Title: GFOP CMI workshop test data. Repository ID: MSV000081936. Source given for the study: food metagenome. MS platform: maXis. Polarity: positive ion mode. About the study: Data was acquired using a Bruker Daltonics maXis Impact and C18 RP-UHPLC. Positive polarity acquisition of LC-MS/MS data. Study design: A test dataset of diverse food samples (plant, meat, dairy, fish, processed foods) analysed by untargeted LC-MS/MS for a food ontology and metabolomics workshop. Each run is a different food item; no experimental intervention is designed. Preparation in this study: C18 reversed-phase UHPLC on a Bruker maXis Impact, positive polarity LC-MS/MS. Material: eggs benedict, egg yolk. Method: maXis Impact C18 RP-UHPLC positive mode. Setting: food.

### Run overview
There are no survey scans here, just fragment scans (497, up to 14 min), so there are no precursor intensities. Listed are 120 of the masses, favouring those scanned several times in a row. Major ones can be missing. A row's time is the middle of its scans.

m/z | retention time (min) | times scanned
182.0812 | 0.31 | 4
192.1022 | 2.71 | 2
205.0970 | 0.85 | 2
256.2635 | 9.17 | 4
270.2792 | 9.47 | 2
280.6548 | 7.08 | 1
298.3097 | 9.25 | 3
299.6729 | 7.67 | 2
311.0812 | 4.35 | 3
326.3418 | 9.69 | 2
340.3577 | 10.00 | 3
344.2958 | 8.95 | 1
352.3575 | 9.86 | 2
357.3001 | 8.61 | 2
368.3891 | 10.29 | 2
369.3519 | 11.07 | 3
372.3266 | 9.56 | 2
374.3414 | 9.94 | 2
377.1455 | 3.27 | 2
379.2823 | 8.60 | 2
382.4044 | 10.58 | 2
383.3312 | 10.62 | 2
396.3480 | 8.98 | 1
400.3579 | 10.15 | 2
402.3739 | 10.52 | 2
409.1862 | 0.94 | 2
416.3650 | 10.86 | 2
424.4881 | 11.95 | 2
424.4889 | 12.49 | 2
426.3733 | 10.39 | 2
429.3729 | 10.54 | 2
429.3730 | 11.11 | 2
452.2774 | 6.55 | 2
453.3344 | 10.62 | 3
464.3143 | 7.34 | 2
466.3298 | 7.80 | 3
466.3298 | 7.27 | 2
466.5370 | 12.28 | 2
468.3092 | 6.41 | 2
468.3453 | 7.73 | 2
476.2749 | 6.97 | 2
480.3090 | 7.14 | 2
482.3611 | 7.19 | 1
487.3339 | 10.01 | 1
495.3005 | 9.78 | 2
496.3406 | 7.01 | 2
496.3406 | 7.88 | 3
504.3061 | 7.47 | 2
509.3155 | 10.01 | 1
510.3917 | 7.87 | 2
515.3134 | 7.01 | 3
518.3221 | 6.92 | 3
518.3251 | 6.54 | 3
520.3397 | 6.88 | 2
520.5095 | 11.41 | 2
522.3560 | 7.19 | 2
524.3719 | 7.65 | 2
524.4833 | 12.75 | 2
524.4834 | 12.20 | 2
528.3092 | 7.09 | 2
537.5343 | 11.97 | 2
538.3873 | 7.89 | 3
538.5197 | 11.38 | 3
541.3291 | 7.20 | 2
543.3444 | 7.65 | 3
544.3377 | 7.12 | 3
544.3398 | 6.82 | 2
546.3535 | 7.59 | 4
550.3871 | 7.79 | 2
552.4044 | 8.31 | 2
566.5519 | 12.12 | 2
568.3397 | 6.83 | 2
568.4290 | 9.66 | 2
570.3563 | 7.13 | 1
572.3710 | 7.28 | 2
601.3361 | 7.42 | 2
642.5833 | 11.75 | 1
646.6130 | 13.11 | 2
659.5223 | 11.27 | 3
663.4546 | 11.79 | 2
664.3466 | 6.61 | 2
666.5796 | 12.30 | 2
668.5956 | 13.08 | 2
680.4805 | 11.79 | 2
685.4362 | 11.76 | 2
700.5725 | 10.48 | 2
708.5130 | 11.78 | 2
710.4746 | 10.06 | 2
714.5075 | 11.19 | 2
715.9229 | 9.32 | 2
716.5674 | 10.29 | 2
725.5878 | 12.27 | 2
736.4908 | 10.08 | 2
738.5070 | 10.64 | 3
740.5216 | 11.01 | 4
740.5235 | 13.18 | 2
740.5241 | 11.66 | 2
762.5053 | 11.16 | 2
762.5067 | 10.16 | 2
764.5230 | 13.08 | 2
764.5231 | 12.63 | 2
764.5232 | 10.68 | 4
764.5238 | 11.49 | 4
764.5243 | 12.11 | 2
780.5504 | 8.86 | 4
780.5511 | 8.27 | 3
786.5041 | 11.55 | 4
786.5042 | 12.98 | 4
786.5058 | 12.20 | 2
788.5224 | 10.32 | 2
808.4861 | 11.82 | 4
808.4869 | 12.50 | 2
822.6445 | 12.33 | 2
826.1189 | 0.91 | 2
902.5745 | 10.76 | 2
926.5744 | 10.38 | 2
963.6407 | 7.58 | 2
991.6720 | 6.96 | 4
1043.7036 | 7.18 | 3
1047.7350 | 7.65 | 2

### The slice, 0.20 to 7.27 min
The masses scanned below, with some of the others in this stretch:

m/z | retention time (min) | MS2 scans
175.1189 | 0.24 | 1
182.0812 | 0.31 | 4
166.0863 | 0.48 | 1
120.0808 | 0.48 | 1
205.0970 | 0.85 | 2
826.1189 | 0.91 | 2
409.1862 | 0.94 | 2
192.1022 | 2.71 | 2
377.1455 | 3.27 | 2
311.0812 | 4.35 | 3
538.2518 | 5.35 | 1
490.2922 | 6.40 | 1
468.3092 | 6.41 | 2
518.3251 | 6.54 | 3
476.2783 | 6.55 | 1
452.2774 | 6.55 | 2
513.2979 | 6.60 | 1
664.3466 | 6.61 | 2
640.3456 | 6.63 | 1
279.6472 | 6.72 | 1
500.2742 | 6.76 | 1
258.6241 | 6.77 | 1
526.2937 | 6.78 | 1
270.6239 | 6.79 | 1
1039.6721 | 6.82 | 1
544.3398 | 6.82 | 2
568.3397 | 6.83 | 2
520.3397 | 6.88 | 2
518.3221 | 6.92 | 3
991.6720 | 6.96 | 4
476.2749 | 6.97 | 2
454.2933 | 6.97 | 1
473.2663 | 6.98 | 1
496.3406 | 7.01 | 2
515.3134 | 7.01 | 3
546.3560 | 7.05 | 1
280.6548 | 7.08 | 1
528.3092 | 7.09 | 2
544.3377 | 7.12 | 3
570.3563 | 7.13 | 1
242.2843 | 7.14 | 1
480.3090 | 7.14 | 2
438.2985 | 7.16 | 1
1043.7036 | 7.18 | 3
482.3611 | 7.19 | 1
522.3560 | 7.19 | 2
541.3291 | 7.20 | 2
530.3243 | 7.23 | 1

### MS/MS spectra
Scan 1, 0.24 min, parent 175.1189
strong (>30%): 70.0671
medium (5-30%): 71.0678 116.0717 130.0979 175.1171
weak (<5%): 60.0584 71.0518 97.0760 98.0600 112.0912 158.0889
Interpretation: Ion formula probably C6H15N4O2+. This spectrum alone may not be enough to confirm it. Much of the strong signal is not assigned to this ion.

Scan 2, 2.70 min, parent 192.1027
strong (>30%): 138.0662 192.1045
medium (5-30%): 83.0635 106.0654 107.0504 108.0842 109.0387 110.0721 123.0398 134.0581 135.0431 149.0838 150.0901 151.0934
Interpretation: Ion formula probably C11H14NO2+. This spectrum alone may not be enough to confirm it.

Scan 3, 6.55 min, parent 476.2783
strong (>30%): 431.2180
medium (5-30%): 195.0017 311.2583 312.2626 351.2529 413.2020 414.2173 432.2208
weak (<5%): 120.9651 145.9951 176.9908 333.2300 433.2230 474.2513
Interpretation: Formula candidates: C23H43NO7P+ 0.18.

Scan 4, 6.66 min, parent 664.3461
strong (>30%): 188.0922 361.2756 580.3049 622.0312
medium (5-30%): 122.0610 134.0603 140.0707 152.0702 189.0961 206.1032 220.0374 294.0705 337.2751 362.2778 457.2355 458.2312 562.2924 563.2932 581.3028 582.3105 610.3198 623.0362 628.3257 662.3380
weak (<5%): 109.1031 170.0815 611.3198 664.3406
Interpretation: Likely formula C31H54NO12P ([M+H]+, ion C31H55NO12P+). Estimated probability 0.79.
Structure candidates for C31H54NO12P [M+H]+, most likely first:
CCCCCC=CCC=CCC=CCC=CCCCC(=O)OC(CO)COP(=O)(O)OCCNCC1(O)OCC(O)C(O)C1O (in silico), p=13%
CCCCCC=CCC=CCC=CCC=CCCCC(=O)OCC(O)COP(=O)(O)OCCNCC1(O)OCC(O)C(O)C1O (in silico), p=6%
none of these, p=81%
Peak formulas, by exact mass:
628.3257 C31H51NO10P+ (loss of 2 H2O)
611.3198 C28H52O12P+ (loss of C3H3N)
580.3049 C30H47NO8P+
562.2924 C30H45NO7P+
458.2312 C22H37NO7P+
457.2355 C23H38O7P+
361.2756 C23H37O3+
337.2751 C21H37O3+
220.0374 C7H11NO5P+
206.1032 C8H16NO5+
188.0922 C8H14NO4+
170.0815 C8H12NO3+
152.0702 C8H10NO2+
140.0707 C7H10NO2+
134.0603 C8H8NO+
122.0610 C7H8NO+

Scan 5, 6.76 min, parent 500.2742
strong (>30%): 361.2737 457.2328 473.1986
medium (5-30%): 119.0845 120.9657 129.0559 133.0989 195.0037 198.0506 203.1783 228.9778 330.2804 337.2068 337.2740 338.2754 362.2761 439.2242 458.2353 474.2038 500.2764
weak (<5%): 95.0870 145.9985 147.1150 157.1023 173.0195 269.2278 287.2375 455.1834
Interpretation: Likely formula C23H44NO7P ([M+Na]+, ion C23H44NNaO7P+). Estimated probability 0.97. Likely class: Glycerophospholipids.
Peak formulas, by exact mass:
500.2764 C23H44NNaO7P+ precursor
457.2328 C21H39NaO7P+ (loss of C2H5N)
439.2242 C21H37NaO6P+ (loss of C2H7NO)
337.2740 C21H37O3+ (loss of C2H7NNaO4P)
330.2804 C22H36NO+
287.2375 C20H31O+
269.2278 C20H29+
195.0037 C3H9NaO6P+
157.1023 C12H13+
145.9985 C2H6NNaO3P+

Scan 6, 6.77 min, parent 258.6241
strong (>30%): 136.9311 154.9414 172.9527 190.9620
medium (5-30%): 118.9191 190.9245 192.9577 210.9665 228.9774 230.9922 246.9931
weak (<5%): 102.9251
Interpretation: Likely inorganic or metal-containing ion. Estimated probability 0.80.

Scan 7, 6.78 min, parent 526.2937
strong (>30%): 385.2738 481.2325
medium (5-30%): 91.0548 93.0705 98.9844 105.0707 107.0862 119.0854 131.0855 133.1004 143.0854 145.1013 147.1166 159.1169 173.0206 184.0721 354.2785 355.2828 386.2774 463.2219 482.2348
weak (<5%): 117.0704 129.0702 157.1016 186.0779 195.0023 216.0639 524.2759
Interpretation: Ion formula probably C27H45NO7P+. Estimated probability 0.84. Likely class: Glycerophospholipids.
Peak formulas, by exact mass:
385.2738 C25H37O3+ (loss of C2H8NO4P)
216.0639 C5H15NO6P+
173.0206 C3H10O6P+
159.1169 C12H15+
157.1016 C12H13+
147.1166 C11H15+
145.1013 C11H13+
143.0854 C11H11+
133.1004 C10H13+
131.0855 C10H11+
129.0702 C10H9+
119.0854 C9H11+
117.0704 C9H9+
107.0862 C8H11+
105.0707 C8H9+
98.9844 H4O4P+
93.0705 C7H9+
91.0548 C7H7+

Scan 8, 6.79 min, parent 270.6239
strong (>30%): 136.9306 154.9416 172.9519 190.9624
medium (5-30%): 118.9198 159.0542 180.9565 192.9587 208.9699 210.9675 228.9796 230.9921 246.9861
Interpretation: Likely inorganic or metal-containing ion. Estimated probability 0.80.

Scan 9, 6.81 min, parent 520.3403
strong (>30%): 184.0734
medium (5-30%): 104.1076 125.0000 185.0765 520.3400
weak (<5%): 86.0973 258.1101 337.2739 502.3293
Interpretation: Fragments are those of a lysophosphatidylcholine. Mass fits LPC 18:2, C26H50NO7P, as [M+H]+.
Peak formulas, by exact mass:
520.3400 C26H51NO7P+ precursor
502.3293 C26H49NO6P+ (loss of H2O)
184.0734 C5H15NO4P+
125.0000 C2H6O4P+
104.1076 C5H14NO+

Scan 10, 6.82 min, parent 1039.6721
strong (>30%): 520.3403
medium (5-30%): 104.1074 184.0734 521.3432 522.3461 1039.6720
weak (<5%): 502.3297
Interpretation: Appears at about the same time as scan 9, and together they fit one molecule, C26H50NO7P, as [M+H]+ there and [2M+H]+ here. So this ion is probably C52H101N2O14P2+.

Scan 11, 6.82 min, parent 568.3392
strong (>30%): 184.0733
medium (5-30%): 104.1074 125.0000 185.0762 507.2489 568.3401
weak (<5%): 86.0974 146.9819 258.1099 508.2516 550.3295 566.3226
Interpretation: Probably LPC 22:6, C30H50NO7P, as [M+H]+. Estimated probability 0.82.
Peak formulas, by exact mass:
568.3401 C30H51NO7P+ precursor
184.0733 C5H15NO4P+
125.0000 C2H6O4P+
104.1074 C5H14NO+
86.0974 C5H12N+

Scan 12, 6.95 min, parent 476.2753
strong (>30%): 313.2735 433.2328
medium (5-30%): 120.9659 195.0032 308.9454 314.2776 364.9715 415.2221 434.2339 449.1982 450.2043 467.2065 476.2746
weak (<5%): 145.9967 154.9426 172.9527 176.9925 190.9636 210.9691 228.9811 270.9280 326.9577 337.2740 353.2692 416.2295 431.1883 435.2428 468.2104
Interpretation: Tentatively the lipid LPE 16:0 (C21H44NO7P, [M+Na]+). Estimated probability 0.59.
Peak formulas, by exact mass:
476.2746 C21H44NNaO7P+ precursor
433.2328 C19H39NaO7P+ (loss of C2H5N)
415.2221 C19H37NaO6P+ (loss of C2H7NO)
313.2735 C19H37O3+ (loss of C2H7NNaO4P)
195.0032 C3H9NaO6P+

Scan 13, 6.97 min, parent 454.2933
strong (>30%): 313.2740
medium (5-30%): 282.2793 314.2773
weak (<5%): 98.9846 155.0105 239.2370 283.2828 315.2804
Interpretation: Elutes with scan 12, and together they fit one molecule, C21H44NO7P, as [M+Na]+ there and [M+H]+ here. [M+H]+ of LPE 16:0, C21H44NO7P (rule-based lipid annotation).
Peak formulas, by exact mass:
313.2740 C19H37O3+ (loss of C2H8NO4P)
282.2793 C18H36NO+ (loss of C3H9O6P)
155.0105 C3H8O5P+

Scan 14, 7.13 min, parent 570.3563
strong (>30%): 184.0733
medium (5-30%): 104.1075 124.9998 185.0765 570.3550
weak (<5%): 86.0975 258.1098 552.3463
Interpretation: [M+H]+ of LPC 22:5, C30H52NO7P (rule-based lipid annotation).
Peak formulas, by exact mass:
570.3550 C30H53NO7P+ precursor
552.3463 C30H51NO6P+ (loss of H2O)
184.0733 C5H15NO4P+
124.9998 C2H6O4P+
104.1075 C5H14NO+

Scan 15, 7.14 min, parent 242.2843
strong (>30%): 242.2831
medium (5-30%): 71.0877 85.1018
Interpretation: The ion is C16H36N+. Estimated probability 1.00. Likely class: Organonitrogen compounds.
Peak formulas, by exact mass:
242.2831 C16H36N+ precursor
85.1018 C6H13+ (loss of C10H23N)

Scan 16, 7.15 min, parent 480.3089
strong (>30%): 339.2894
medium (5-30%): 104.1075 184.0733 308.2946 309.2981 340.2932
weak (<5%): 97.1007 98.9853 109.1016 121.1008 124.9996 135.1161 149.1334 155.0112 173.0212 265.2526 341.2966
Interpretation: The ion is C23H47NO7P+. Estimated probability 1.00. Likely class: Glycerophospholipids.
Peak formulas, by exact mass:
339.2894 C21H39O3+ (loss of C2H8NO4P)
308.2946 C20H38NO+ (loss of C3H9O6P)
184.0733 C5H15NO4P+
155.0112 C3H8O5P+
104.1075 C5H14NO+

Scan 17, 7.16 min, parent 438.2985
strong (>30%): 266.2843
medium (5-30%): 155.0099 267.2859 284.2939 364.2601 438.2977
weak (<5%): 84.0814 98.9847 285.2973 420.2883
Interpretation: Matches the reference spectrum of LPE O-16:1: C21H44NO6P, ion [M+H]+. (ether lysophosphatidylethanolamine).
Peak formulas, by exact mass:
438.2977 C21H45NO6P+ precursor
420.2883 C21H43NO5P+ (loss of H2O)
364.2601 C18H39NO4P+ (loss of C3H6O2)
284.2939 C18H38NO+ (loss of C3H7O5P)
266.2843 C18H36N+ (loss of C3H9O6P)
155.0099 C3H8O5P+
98.9847 H4O4P+
84.0814 C5H10N+

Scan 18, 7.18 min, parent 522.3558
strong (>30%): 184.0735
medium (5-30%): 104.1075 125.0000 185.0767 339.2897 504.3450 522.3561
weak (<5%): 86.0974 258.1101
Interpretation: lysophosphatidylcholine; LPC 18:1; C26H52NO7P; [M+H]+. Double-bond position and branching are not determined.
Peak formulas, by exact mass:
522.3561 C26H53NO7P+ precursor
504.3450 C26H51NO6P+ (loss of H2O)
339.2897 C21H39O3+ (loss of C5H14NO4P)
184.0735 C5H15NO4P+
125.0000 C2H6O4P+
104.1075 C5H14NO+
86.0974 C5H12N+

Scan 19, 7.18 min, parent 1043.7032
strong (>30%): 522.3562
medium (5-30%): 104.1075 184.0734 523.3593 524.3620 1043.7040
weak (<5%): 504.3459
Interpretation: Comes out with scan 18, and together they fit one molecule, C26H52NO7P, as [M+H]+ there and [2M+H]+ here. So this ion is probably C52H105N2O14P2+.

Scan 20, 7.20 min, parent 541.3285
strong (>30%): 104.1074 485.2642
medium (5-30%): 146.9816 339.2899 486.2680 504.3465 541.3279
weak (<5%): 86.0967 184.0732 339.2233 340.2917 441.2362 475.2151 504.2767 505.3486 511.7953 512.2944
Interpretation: Low-mass fragments fit 104.1074 C5H14NO+. Commonly read as 104.1074 (choline), though other structures fit. Formula candidates: C31H45N2O6+ 0.08.

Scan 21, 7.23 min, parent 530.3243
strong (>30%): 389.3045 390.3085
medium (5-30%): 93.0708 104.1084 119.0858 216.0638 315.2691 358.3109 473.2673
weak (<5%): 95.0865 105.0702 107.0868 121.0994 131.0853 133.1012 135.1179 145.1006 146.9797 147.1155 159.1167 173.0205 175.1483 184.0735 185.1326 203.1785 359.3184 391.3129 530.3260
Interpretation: Probably LPE 22:4, C27H48NO7P, as [M+H]+. Estimated probability 0.82.
Peak formulas, by exact mass:
530.3260 C27H49NO7P+ precursor
473.2673 C24H42O7P+ (loss of C3H7N)
389.3045 C25H41O3+ (loss of C2H8NO4P)
358.3109 C24H40NO+ (loss of C3H9O6P)
315.2691 C22H35O+
216.0638 C5H15NO6P+
173.0205 C3H10O6P+
159.1167 C12H15+
133.1012 C10H13+
131.0853 C10H11+
119.0858 C9H11+
105.0702 C8H9+
93.0708 C7H9+

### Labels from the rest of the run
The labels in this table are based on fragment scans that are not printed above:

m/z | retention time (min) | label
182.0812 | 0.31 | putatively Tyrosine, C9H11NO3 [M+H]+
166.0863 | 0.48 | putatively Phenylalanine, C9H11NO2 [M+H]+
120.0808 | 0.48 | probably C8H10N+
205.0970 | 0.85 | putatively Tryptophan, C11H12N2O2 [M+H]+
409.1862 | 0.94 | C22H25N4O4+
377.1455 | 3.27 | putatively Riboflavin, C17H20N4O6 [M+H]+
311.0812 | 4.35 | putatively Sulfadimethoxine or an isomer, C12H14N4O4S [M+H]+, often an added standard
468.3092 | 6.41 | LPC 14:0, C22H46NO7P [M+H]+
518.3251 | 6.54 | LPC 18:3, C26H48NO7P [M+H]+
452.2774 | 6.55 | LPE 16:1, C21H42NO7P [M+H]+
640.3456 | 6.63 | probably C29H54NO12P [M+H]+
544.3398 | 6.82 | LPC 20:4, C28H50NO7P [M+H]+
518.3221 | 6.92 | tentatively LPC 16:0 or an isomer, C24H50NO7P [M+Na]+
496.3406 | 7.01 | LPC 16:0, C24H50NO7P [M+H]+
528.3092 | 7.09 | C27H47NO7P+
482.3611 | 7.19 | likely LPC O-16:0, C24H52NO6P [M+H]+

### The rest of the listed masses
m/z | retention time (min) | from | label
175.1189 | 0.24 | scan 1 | tentatively C6H15N4O2+ (the spectrum may be mixed)
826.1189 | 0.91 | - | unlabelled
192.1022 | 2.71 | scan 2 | tentatively C11H14NO2+
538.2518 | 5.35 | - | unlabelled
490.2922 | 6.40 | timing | probably [M+Na]+ of the molecule that gives 468.3092 (LPC 14:0)
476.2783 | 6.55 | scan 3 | unlabelled
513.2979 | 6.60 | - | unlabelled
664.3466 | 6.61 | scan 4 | probably C31H54NO12P [M+H]+
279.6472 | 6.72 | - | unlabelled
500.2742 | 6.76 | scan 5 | probably C23H44NO7P [M+Na]+
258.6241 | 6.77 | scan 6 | probably an inorganic or metal-containing ion
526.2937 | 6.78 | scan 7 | tentatively C27H45NO7P+
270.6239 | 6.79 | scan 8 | probably an inorganic or metal-containing ion
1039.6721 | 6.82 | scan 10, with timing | probably [2M+H]+ of the molecule that gives 520.3397 (LPC 18:2)
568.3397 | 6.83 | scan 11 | likely LPC 22:6, C30H50NO7P [M+H]+
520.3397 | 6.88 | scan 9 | LPC 18:2, C26H50NO7P [M+H]+
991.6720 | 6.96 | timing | probably [2M+H]+ of the molecule that gives 496.3406 (LPC 16:0)
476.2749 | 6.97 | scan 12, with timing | probably [M+Na]+ of the molecule that gives 454.2933 (LPE 16:0)
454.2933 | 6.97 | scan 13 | LPE 16:0, C21H44NO7P [M+H]+
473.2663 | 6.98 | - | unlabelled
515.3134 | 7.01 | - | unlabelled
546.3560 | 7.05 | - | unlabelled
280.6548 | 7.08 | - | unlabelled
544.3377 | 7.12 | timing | probably [M+Na]+ of the molecule that gives 522.3560 (LPC 18:1)
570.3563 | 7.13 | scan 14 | LPC 22:5, C30H52NO7P [M+H]+
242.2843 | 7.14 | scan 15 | C16H36N+
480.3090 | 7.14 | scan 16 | C23H47NO7P+
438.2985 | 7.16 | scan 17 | putatively LPE O-16:1, C21H44NO6P [M+H]+
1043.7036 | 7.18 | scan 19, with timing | probably [2M+H]+ of the molecule that gives 522.3560 (LPC 18:1)
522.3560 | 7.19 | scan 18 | LPC 18:1, C26H52NO7P [M+H]+
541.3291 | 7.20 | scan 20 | unlabelled
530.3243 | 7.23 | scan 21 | likely LPE 22:4, C27H48NO7P [M+H]+

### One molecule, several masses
- At 6.41 min, 2 masses probably come from one molecule, LPC 14:0 (C22H46NO7P): 468.3092 [M+H]+ and 490.2922 [M+Na]+.
- At 6.88 min, 2 masses probably come from one molecule, LPC 18:2 (C26H50NO7P): 520.3397 [M+H]+ and 1039.6721 [2M+H]+.
- At 6.97 min, 2 masses probably come from one molecule, LPE 16:0 (C21H44NO7P): 454.2933 [M+H]+ and 476.2749 [M+Na]+.
- At 7.01 min, 2 masses probably come from one molecule, LPC 16:0 (C24H50NO7P): 496.3406 [M+H]+ and 991.6720 [2M+H]+.
- At 7.19 min, 3 masses probably come from one molecule, LPC 18:1 (C26H52NO7P): 522.3560 [M+H]+, 544.3377 [M+Na]+ and 1043.7036 [2M+H]+.